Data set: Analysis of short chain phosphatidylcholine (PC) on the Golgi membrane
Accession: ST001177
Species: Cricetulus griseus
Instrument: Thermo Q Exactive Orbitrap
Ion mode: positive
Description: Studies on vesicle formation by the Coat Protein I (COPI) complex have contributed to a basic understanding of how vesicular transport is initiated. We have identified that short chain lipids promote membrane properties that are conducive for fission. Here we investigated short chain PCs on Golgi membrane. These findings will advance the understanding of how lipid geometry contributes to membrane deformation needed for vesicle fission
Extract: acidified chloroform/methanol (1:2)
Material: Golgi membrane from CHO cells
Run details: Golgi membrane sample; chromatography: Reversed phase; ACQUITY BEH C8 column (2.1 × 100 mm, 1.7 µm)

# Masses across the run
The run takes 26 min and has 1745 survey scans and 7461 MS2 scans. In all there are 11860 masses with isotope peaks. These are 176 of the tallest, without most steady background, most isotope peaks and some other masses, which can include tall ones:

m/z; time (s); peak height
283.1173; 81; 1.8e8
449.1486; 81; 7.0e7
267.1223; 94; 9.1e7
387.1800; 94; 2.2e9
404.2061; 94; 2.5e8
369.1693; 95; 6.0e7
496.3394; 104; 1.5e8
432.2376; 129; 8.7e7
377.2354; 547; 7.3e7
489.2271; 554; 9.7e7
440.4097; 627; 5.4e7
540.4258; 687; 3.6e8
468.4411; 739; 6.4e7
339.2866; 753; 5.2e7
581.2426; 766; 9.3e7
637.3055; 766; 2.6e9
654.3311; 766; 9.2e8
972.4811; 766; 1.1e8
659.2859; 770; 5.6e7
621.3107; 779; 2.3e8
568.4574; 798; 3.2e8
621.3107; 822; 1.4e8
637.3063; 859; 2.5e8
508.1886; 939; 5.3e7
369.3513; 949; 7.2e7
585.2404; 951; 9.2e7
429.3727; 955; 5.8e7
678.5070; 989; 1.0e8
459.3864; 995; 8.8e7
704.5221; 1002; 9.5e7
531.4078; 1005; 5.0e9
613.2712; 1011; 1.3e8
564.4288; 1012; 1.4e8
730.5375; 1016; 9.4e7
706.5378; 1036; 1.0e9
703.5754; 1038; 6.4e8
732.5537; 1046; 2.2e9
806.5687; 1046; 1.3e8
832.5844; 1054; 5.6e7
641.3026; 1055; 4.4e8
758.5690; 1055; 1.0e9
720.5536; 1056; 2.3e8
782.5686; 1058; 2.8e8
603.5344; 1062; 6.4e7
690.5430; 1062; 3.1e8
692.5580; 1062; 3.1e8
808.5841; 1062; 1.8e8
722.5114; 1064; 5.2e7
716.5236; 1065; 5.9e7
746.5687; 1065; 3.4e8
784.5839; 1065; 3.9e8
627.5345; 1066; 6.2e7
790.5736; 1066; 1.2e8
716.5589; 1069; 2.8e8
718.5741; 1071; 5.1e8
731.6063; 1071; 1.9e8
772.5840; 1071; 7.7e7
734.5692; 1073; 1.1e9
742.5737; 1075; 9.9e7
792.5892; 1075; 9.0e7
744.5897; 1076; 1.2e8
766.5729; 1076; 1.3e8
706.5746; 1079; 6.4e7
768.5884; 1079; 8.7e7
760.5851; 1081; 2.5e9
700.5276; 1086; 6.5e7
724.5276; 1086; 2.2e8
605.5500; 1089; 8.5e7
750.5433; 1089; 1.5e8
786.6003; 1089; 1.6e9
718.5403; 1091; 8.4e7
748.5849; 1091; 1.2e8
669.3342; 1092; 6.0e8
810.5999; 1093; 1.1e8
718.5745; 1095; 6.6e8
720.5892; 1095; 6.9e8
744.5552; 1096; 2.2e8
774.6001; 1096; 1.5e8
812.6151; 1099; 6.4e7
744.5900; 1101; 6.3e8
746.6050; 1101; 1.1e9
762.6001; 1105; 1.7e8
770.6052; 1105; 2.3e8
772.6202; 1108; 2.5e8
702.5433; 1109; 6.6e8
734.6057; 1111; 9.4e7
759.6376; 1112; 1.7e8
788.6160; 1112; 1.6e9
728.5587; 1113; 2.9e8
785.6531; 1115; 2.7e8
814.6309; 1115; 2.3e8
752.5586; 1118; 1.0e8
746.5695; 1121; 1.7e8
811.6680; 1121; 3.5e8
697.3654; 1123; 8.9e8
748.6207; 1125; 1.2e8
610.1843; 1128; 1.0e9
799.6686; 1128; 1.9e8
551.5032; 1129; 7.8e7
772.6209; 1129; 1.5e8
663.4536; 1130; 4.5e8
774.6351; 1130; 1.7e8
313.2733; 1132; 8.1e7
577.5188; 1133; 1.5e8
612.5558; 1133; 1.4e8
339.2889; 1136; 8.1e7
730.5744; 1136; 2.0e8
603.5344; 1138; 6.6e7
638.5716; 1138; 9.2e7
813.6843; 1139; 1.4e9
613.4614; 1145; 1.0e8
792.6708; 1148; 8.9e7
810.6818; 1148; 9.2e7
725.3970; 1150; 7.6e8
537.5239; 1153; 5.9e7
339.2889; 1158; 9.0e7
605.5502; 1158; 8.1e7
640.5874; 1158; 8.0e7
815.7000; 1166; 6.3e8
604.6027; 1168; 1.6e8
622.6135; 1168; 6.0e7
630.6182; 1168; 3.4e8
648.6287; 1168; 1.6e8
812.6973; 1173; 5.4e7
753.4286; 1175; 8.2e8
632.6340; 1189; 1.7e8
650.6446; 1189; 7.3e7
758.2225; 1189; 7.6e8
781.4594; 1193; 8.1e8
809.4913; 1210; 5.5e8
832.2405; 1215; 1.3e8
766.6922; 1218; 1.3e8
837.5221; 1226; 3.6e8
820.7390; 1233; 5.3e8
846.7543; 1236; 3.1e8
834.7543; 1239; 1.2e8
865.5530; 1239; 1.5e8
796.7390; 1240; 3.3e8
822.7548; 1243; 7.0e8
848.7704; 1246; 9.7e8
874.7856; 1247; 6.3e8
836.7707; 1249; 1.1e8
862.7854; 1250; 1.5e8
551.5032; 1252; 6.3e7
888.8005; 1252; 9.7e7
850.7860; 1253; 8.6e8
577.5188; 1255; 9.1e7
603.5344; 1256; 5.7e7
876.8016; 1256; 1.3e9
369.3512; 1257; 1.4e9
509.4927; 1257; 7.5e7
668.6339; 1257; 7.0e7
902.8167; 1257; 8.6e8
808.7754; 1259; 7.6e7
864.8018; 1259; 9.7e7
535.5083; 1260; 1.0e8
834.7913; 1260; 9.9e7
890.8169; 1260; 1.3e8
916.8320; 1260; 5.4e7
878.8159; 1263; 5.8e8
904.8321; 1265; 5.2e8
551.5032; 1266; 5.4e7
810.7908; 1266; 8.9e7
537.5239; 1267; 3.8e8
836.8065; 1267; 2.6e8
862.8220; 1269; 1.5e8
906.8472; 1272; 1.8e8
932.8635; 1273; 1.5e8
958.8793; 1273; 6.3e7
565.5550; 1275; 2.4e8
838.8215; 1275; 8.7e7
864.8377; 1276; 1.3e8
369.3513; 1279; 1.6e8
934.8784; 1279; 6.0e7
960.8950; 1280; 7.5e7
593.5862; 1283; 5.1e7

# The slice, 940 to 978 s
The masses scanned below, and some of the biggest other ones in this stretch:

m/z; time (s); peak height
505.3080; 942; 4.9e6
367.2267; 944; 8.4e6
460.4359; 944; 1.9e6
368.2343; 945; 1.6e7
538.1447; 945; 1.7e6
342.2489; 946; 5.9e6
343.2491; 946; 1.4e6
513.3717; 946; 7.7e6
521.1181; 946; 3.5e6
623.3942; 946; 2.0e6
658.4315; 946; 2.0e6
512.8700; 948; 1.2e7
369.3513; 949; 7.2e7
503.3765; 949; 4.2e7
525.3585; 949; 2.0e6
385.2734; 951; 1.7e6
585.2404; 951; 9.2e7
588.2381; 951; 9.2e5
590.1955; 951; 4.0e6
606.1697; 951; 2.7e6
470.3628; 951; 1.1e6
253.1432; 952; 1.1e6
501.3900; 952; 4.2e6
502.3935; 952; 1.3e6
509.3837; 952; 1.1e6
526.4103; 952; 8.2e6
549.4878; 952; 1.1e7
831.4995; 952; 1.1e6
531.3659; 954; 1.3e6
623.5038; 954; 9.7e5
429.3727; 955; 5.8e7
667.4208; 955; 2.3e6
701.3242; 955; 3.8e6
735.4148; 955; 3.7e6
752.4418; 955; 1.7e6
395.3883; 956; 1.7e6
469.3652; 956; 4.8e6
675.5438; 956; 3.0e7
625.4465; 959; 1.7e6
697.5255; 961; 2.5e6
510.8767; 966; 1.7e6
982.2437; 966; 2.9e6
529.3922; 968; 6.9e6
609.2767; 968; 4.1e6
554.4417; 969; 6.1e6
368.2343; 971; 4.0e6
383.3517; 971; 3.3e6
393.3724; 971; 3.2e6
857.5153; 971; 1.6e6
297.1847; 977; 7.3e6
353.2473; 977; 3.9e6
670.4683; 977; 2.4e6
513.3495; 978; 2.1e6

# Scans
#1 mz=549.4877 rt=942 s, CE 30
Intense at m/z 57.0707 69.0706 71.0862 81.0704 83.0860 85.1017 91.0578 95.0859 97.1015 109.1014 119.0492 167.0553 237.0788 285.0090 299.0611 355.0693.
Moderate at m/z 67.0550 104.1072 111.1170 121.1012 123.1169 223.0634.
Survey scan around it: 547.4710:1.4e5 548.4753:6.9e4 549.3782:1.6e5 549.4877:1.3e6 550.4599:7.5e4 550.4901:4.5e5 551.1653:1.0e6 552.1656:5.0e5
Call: Ion formula probably C35H65O4+.
Assigned peaks: 57.0707 C4H9+; 67.0550 C5H7+; 69.0706 C5H9+; 71.0862 C5H11+; 81.0704 C6H9+; 83.0860 C6H11+; 85.1017 C6H13+; 95.0859 C7H11+; 97.1015 C7H13+; 109.1014 C8H13+; 111.1170 C8H15+; 119.0492 C8H7O+; 121.1012 C9H13+

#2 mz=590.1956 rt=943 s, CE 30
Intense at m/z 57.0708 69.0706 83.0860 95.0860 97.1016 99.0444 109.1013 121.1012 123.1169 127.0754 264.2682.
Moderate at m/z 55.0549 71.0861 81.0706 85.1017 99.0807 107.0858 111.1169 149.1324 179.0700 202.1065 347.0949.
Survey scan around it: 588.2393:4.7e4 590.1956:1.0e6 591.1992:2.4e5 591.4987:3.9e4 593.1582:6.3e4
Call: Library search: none. Formula: undetermined. Low-mass fragments fit 149.1324 C11H17+, 127.0754 C7H11O2+, 121.1012 C9H13+, 111.1169 C8H15+, 109.1013 C8H13+, 107.0858 C8H11+, 99.0807 C6H11O+, 99.0444 C5H7O2+, 97.1016 C7H13+, 95.0860 C7H11+, 85.1017 C6H13+, 83.0860 C6H11+, 81.0706 C6H9+, 71.0861 C5H11+, 69.0706 C5H9+, 55.0549 C4H7+.

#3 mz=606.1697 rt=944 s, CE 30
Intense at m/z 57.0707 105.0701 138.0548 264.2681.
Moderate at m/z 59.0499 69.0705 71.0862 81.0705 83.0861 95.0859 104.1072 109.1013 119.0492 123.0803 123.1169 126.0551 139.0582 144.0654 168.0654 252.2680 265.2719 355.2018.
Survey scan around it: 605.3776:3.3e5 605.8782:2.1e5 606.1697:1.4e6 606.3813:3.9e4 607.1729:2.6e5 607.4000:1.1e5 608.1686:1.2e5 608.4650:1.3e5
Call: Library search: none. Ranked ion formulas (unconfirmed): C21H36NO17S+ 0.11. Low-mass fragments fit 144.0654 C6H10NO3+, 138.0548 C7H8NO2+, 126.0551 C6H8NO2+, 123.0803 C8H11O+, 109.1013 C8H13+, 105.0701 C8H9+, 104.1072 C5H14NO+, 95.0859 C7H11+, 83.0861 C6H11+, 81.0705 C6H9+, 71.0862 C5H11+, 69.0705 C5H9+. Commonly read as 104.1072 (choline), though other structures fit.

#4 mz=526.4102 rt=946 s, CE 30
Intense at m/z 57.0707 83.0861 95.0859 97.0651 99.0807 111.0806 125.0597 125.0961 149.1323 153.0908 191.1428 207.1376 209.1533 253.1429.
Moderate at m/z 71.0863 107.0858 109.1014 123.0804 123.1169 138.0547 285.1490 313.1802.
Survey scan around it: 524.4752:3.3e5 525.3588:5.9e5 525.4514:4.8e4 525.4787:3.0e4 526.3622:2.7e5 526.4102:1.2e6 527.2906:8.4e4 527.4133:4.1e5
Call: Ion formula probably C30H56NO6+.
Assigned peaks: 57.0707 C4H9+; 71.0863 C5H11+; 83.0861 C6H11+; 95.0859 C7H11+; 97.0651 C6H9O+; 99.0807 C6H11O+; 107.0858 C8H11+; 109.1014 C8H13+; 111.0806 C7H11O+; 123.0804 C8H11O+; 125.0597 C7H9O2+; 125.0961 C8H13O+; 149.1323 C11H17+; 153.0908 C9H13O2+; 191.1428 C13H19O+; 207.1376 C13H19O2+; 209.1533 C13H21O2+; 285.1490 C18H21O3+

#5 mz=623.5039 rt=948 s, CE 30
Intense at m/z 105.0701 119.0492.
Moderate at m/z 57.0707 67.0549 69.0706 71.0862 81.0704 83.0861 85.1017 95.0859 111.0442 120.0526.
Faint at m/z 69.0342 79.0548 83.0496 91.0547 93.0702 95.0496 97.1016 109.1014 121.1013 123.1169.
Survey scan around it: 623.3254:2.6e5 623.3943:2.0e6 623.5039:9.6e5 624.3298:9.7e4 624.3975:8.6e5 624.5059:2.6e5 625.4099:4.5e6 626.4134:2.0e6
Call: Ion formula probably C41H67O4+. The spectrum may be mixed.
Assigned peaks: 57.0707 C4H9+; 67.0549 C5H7+; 69.0342 C4H5O+; 69.0706 C5H9+; 71.0862 C5H11+; 81.0704 C6H9+; 83.0496 C5H7O+; 83.0861 C6H11+; 85.1017 C6H13+; 91.0547 C7H7+; 93.0702 C7H9+; 95.0859 C7H11+; 105.0701 C8H9+; 109.1014 C8H13+; 111.0442 C6H7O2+; 119.0492 C8H7O+

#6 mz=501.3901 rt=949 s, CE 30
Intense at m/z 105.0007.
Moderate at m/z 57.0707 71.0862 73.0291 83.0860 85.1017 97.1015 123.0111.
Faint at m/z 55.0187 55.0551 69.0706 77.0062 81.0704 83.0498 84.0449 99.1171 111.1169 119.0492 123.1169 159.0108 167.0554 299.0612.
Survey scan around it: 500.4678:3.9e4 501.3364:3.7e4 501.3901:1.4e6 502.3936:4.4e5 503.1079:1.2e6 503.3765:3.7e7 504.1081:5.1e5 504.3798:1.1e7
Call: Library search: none. Formula: undetermined. Low-mass fragments fit 97.1015 C7H13+, 85.1017 C6H13+, 83.0860 C6H11+, 73.0291 C3H5O2+, 71.0862 C5H11+.

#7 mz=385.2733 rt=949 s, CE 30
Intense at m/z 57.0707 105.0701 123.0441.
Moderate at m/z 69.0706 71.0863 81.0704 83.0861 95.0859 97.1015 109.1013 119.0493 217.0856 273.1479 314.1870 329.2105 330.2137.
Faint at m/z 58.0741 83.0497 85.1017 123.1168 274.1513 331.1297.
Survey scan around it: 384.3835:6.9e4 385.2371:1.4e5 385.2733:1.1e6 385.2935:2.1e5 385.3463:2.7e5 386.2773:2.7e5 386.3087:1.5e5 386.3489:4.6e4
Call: Ion formula probably C25H37O3+.
Assigned peaks: 57.0707 C4H9+; 69.0706 C5H9+; 71.0863 C5H11+; 81.0704 C6H9+; 83.0861 C6H11+; 95.0859 C7H11+; 97.1015 C7H13+; 105.0701 C8H9+; 109.1013 C8H13+; 119.0493 C8H7O+; 123.0441 C7H7O2+; 217.0856 C13H13O3+; 314.1870 C20H26O3+•; 329.2105 C21H29O3+

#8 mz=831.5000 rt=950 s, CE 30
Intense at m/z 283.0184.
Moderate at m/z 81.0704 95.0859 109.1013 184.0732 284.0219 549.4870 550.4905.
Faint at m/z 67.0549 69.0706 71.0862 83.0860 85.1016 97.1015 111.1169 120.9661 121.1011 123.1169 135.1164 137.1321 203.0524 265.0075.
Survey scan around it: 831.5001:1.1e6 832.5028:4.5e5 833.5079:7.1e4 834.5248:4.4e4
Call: Composition C41H77NaO13P+; not identified further.

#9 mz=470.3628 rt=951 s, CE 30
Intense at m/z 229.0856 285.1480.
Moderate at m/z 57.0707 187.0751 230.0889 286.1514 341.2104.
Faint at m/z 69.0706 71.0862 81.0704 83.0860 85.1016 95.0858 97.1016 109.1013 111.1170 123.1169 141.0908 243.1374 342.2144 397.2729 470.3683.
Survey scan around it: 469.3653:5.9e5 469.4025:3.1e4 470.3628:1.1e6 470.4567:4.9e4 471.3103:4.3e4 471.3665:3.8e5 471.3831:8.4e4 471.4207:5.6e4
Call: Likely formula C30H44O3 ([M+NH4]+, ion C30H48NO3+).
Assigned peaks: 57.0707 C4H9+; 187.0751 C12H11O2+; 229.0856 C14H13O3+; 285.1480 C18H21O3+; 470.3683 precursor

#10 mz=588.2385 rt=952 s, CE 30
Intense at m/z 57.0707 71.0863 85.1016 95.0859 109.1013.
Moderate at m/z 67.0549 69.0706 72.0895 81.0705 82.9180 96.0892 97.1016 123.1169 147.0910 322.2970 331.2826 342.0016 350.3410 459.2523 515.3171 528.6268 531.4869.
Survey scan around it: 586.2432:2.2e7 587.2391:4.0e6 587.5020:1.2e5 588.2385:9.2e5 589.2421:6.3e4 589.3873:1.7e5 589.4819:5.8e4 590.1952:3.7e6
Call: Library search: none. Formula: undetermined. Low-mass fragments fit 109.1013 C8H13+, 97.1016 C7H13+, 95.0859 C7H11+, 85.1016 C6H13+, 81.0705 C6H9+, 71.0863 C5H11+, 69.0706 C5H9+, 67.0549 C5H7+.

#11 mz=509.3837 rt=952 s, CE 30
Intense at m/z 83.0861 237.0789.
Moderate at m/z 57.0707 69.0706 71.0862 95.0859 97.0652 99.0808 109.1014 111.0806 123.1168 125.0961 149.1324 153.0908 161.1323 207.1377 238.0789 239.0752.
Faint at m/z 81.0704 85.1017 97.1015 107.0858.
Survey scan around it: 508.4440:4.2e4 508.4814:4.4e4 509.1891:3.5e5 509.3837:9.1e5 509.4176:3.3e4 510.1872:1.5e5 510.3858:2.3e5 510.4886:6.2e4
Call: Elutes with scan 4, and together they fit one molecule, C30H52O6, as [M+NH4]+ there and [M+H]+ here. That would make the ion C30H53O6+.
Assigned peaks: 57.0707 C4H9+; 69.0706 C5H9+; 71.0862 C5H11+; 81.0704 C6H9+; 83.0861 C6H11+; 85.1017 C6H13+; 95.0859 C7H11+; 97.0652 C6H9O+; 97.1015 C7H13+; 99.0808 C6H11O+; 107.0858 C8H11+; 109.1014 C8H13+; 111.0806 C7H11O+; 125.0961 C8H13O+; 149.1324 C11H17+; 153.0908 C9H13O2+; 161.1323 C12H17+; 207.1377 C13H19O2+

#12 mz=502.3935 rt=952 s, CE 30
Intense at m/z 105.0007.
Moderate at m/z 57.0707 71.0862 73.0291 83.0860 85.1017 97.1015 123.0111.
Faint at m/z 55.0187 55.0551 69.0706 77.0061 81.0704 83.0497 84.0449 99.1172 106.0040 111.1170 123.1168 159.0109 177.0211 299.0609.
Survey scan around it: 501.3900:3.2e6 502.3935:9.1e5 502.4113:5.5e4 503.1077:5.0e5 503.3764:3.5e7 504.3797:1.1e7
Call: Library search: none. Ranked ion formulas (unconfirmed): C28H56NO4S+ 0.10. Low-mass fragments fit 97.1015 C7H13+, 85.1017 C6H13+, 83.0860 C6H11+, 73.0291 C3H5O2+, 71.0862 C5H11+.

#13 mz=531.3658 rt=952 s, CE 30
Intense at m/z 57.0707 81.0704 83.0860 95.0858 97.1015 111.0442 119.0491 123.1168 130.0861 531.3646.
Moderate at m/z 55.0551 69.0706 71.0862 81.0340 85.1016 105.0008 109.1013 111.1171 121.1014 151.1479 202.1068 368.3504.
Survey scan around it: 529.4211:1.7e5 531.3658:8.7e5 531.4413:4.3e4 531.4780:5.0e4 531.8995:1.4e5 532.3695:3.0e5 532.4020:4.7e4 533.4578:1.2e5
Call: Appears at about the same time as scan 4, and together they fit one molecule, C30H52O6, as [M+NH4]+ there and [M+Na]+ here. From this scan alone: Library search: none. Formula: undetermined. Low-mass fragments fit 151.1479 C11H19+, 130.0861 C6H12NO2+, 121.1014 C9H13+, 111.1171 C8H15+, 111.0442 C6H7O2+, 109.1013 C8H13+, 97.1015 C7H13+, 95.0858 C7H11+, 85.1016 C6H13+, 83.0860 C6H11+, 81.0704 C6H9+, 81.0340 C5H5O+, 71.0862 C5H11+, 69.0706 C5H9+.

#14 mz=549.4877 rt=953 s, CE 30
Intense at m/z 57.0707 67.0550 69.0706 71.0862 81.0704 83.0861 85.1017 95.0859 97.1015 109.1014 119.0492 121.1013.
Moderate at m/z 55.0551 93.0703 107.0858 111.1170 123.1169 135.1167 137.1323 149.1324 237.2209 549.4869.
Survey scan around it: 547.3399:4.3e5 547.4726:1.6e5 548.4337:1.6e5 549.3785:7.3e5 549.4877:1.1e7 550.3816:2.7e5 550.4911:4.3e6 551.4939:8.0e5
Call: Likely formula C35H66O5 ([M+H-H2O]+, ion C35H65O4+).
Assigned peaks: 55.0551 C4H7+; 57.0707 C4H9+; 67.0550 C5H7+; 69.0706 C5H9+; 71.0862 C5H11+; 81.0704 C6H9+; 83.0861 C6H11+; 85.1017 C6H13+; 93.0703 C7H9+; 95.0859 C7H11+; 97.1015 C7H13+; 107.0858 C8H11+; 109.1014 C8H13+; 111.1170 C8H15+; 119.0492 C8H7O+; 121.1013 C9H13+; 135.1167 C10H15+; 137.1323 C10H17+; 149.1324 C11H17+; 237.2209 C16H29O+; 549.4869 precursor

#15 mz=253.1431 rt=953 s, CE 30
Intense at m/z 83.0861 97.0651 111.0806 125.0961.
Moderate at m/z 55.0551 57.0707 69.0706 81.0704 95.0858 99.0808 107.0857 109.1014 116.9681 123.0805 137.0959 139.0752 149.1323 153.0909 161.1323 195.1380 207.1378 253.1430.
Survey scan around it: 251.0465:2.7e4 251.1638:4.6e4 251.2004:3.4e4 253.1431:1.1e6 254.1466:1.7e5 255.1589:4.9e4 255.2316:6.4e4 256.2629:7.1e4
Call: Likely formula C14H20O4 ([M+H]+, ion C14H21O4+).
Assigned peaks: 55.0551 C4H7+; 57.0707 C4H9+; 69.0706 C5H9+; 81.0704 C6H9+; 83.0861 C6H11+; 95.0858 C7H11+; 97.0651 C6H9O+; 99.0808 C6H11O+; 107.0857 C8H11+; 109.1014 C8H13+; 111.0806 C7H11O+; 123.0805 C8H11O+; 125.0961 C8H13O+; 137.0959 C9H13O+; 139.0752 C8H11O2+; 149.1323 C11H17+; 153.0909 C9H13O2+; 161.1323 C12H17+; 195.1380 C12H19O2+; 207.1378 C13H19O2+; 253.1430 precursor

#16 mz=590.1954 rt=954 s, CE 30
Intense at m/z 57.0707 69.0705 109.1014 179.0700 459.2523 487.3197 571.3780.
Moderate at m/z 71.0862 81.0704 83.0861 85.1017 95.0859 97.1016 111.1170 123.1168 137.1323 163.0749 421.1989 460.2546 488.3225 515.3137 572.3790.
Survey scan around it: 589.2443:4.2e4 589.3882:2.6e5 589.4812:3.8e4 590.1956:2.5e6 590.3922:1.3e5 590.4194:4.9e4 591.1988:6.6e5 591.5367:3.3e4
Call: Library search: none. Formula: undetermined. Low-mass fragments fit 137.1323 C10H17+, 111.1170 C8H15+, 109.1014 C8H13+, 97.1016 C7H13+, 95.0859 C7H11+, 85.1017 C6H13+, 83.0861 C6H11+, 81.0704 C6H9+, 71.0862 C5H11+, 69.0705 C5H9+.

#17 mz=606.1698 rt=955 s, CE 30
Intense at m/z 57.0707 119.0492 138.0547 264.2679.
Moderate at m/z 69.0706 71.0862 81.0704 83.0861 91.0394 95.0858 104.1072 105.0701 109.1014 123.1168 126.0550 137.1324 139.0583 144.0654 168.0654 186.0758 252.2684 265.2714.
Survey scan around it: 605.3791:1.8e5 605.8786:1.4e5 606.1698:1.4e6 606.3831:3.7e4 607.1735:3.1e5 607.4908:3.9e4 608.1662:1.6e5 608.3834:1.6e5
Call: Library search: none. Formula: undetermined. Low-mass fragments fit 144.0654 C6H10NO3+, 137.1324 C10H17+, 126.0550 C6H8NO2+, 109.1014 C8H13+, 105.0701 C8H9+, 104.1072 C5H14NO+, 95.0858 C7H11+, 91.0394 C3H7O3+, 83.0861 C6H11+, 81.0704 C6H9+, 71.0862 C5H11+, 69.0706 C5H9+. Commonly read as 104.1072 (choline), though other structures fit.

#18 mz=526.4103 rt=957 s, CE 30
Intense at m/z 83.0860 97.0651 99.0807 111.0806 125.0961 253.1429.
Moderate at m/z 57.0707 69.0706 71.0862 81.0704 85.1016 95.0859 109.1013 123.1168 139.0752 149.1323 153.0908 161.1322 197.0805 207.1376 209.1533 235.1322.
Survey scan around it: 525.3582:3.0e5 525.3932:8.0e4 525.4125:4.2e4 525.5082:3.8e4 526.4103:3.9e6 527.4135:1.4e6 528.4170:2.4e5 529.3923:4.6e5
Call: Likely formula C30H52O6 ([M+NH4]+, ion C30H56NO6+).
Assigned peaks: 57.0707 C4H9+; 69.0706 C5H9+; 71.0862 C5H11+; 81.0704 C6H9+; 83.0860 C6H11+; 85.1016 C6H13+; 95.0859 C7H11+; 97.0651 C6H9O+; 99.0807 C6H11O+; 109.1013 C8H13+; 111.0806 C7H11O+; 125.0961 C8H13O+; 139.0752 C8H11O2+; 149.1323 C11H17+; 153.0908 C9H13O2+; 161.1322 C12H17+; 197.0805 C10H13O4+; 207.1376 C13H19O2+; 209.1533 C13H21O2+

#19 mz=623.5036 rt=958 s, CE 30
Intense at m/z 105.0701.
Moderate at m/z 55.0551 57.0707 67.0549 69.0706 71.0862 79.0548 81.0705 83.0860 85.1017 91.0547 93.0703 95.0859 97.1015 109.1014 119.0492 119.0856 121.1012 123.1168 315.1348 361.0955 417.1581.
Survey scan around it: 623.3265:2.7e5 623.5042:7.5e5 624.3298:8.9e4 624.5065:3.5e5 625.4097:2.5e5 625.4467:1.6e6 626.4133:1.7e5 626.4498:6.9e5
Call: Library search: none. Ranked ion formulas (unconfirmed): C41H67O4+ 0.81. Under C41H67O4+: assigned ions: 121.1012 C9H13+, 119.0856 C9H11+, 119.0492 C8H7O+, 109.1014 C8H13+, 105.0701 C8H9+, 97.1015 C7H13+, 95.0859 C7H11+, 93.0703 C7H9+, 91.0547 C7H7+, 85.1017 C6H13+, 83.0860 C6H11+, 81.0705 C6H9+, 79.0548 C6H7+, 71.0862 C5H11+, 69.0706 C5H9+, 67.0549 C5H7+, 57.0707 C4H9+, 55.0551 C4H7+.

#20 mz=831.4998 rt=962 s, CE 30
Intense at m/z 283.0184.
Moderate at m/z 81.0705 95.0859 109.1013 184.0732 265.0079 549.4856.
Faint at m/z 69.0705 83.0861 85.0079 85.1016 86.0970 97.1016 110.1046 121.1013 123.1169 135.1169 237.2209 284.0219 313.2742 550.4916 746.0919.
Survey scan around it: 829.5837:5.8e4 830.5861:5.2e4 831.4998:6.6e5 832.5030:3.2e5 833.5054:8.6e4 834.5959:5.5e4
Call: Likely formula C41H77O13P ([M+Na]+, ion C41H77NaO13P+).
Assigned peaks: 81.0705 C6H9+; 95.0859 C7H11+; 109.1013 C8H13+; 265.0079 C6H11NaO8P+; 283.0184 C6H13NaO9P+; 549.4856 C33H66NaO4+

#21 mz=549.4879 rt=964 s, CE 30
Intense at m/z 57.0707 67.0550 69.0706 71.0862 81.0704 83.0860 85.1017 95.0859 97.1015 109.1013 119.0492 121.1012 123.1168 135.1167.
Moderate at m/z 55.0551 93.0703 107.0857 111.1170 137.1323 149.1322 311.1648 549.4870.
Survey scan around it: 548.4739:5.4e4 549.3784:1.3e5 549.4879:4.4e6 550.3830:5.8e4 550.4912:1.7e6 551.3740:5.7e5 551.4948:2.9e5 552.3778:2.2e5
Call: Likely formula C35H66O5 ([M+H-H2O]+, ion C35H65O4+).
Assigned peaks: 55.0551 C4H7+; 57.0707 C4H9+; 67.0550 C5H7+; 69.0706 C5H9+; 71.0862 C5H11+; 81.0704 C6H9+; 83.0860 C6H11+; 85.1017 C6H13+; 93.0703 C7H9+; 95.0859 C7H11+; 97.1015 C7H13+; 107.0857 C8H11+; 109.1013 C8H13+; 111.1170 C8H15+; 119.0492 C8H7O+; 121.1012 C9H13+; 135.1167 C10H15+; 137.1323 C10H17+; 149.1322 C11H17+; 549.4870 precursor

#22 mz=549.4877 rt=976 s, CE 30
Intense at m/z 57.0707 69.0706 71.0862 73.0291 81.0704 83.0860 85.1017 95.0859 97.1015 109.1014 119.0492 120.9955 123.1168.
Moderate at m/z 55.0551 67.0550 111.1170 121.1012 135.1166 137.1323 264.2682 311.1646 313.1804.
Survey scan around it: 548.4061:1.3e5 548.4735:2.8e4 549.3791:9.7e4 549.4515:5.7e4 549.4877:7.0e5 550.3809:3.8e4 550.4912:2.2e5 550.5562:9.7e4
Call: Likely formula C35H66O5 ([M+H-H2O]+, ion C35H65O4+).
Assigned peaks: 55.0551 C4H7+; 57.0707 C4H9+; 67.0550 C5H7+; 69.0706 C5H9+; 71.0862 C5H11+; 73.0291 C3H5O2+; 81.0704 C6H9+; 83.0860 C6H11+; 85.1017 C6H13+; 95.0859 C7H11+; 97.1015 C7H13+; 109.1014 C8H13+; 111.1170 C8H15+; 119.0492 C8H7O+; 121.1012 C9H13+; 135.1166 C10H15+; 137.1323 C10H17+

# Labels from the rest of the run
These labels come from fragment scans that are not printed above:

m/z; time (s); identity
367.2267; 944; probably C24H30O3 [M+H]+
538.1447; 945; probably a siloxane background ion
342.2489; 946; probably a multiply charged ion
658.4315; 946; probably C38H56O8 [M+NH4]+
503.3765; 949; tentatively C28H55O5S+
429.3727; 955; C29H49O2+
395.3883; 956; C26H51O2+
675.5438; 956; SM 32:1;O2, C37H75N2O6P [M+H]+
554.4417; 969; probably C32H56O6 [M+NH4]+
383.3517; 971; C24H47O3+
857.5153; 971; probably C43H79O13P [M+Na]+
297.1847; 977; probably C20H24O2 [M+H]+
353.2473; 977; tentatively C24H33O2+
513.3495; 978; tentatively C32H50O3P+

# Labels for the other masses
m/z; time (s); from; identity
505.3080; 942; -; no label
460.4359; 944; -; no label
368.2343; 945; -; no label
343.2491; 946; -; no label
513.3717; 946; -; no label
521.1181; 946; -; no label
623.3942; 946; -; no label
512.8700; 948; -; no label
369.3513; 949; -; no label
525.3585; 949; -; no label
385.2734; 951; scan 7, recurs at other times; tentatively C25H37O3+ (perhaps background, or a peak's tail)
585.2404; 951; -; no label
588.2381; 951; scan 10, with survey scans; probably an isotope peak of 585.2404
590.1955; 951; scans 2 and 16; no label
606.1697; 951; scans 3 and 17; no label
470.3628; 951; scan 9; probably C30H44O3 [M+NH4]+
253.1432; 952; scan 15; probably C14H20O4 [M+H]+
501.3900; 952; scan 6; no label
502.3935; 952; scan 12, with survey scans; probably an isotope peak of 501.3900
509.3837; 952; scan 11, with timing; probably [M+H]+ of the molecule that gives 526.4103 (C30H52O6)
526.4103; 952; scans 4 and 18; probably C30H52O6 [M+NH4]+
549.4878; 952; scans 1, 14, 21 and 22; probably C35H66O5 [M+H-H2O]+
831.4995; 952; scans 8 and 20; probably C41H77O13P [M+Na]+
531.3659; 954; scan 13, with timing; probably [M+Na]+ of the molecule that gives 526.4103 (C30H52O6)
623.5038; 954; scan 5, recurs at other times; tentatively C41H67O4+ (the spectrum may be mixed) (perhaps background, or a peak's tail)
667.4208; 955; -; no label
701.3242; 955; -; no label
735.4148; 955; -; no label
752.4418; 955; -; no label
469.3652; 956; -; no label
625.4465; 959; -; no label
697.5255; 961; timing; probably [M+Na]+ of the molecule that gives 675.5438 (SM 32:1;O2)
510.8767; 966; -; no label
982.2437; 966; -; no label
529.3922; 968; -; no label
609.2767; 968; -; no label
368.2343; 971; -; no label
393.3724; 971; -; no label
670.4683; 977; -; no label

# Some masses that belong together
- At 952 s, 3 masses probably come from one molecule, C30H52O6: 526.4103 [M+NH4]+, 509.3837 [M+H]+ and 531.3659 [M+Na]+.
- At 956 s, 2 masses probably come from one molecule, SM 32:1;O2 (C37H75N2O6P): 675.5438 [M+H]+ and 697.5255 [M+Na]+.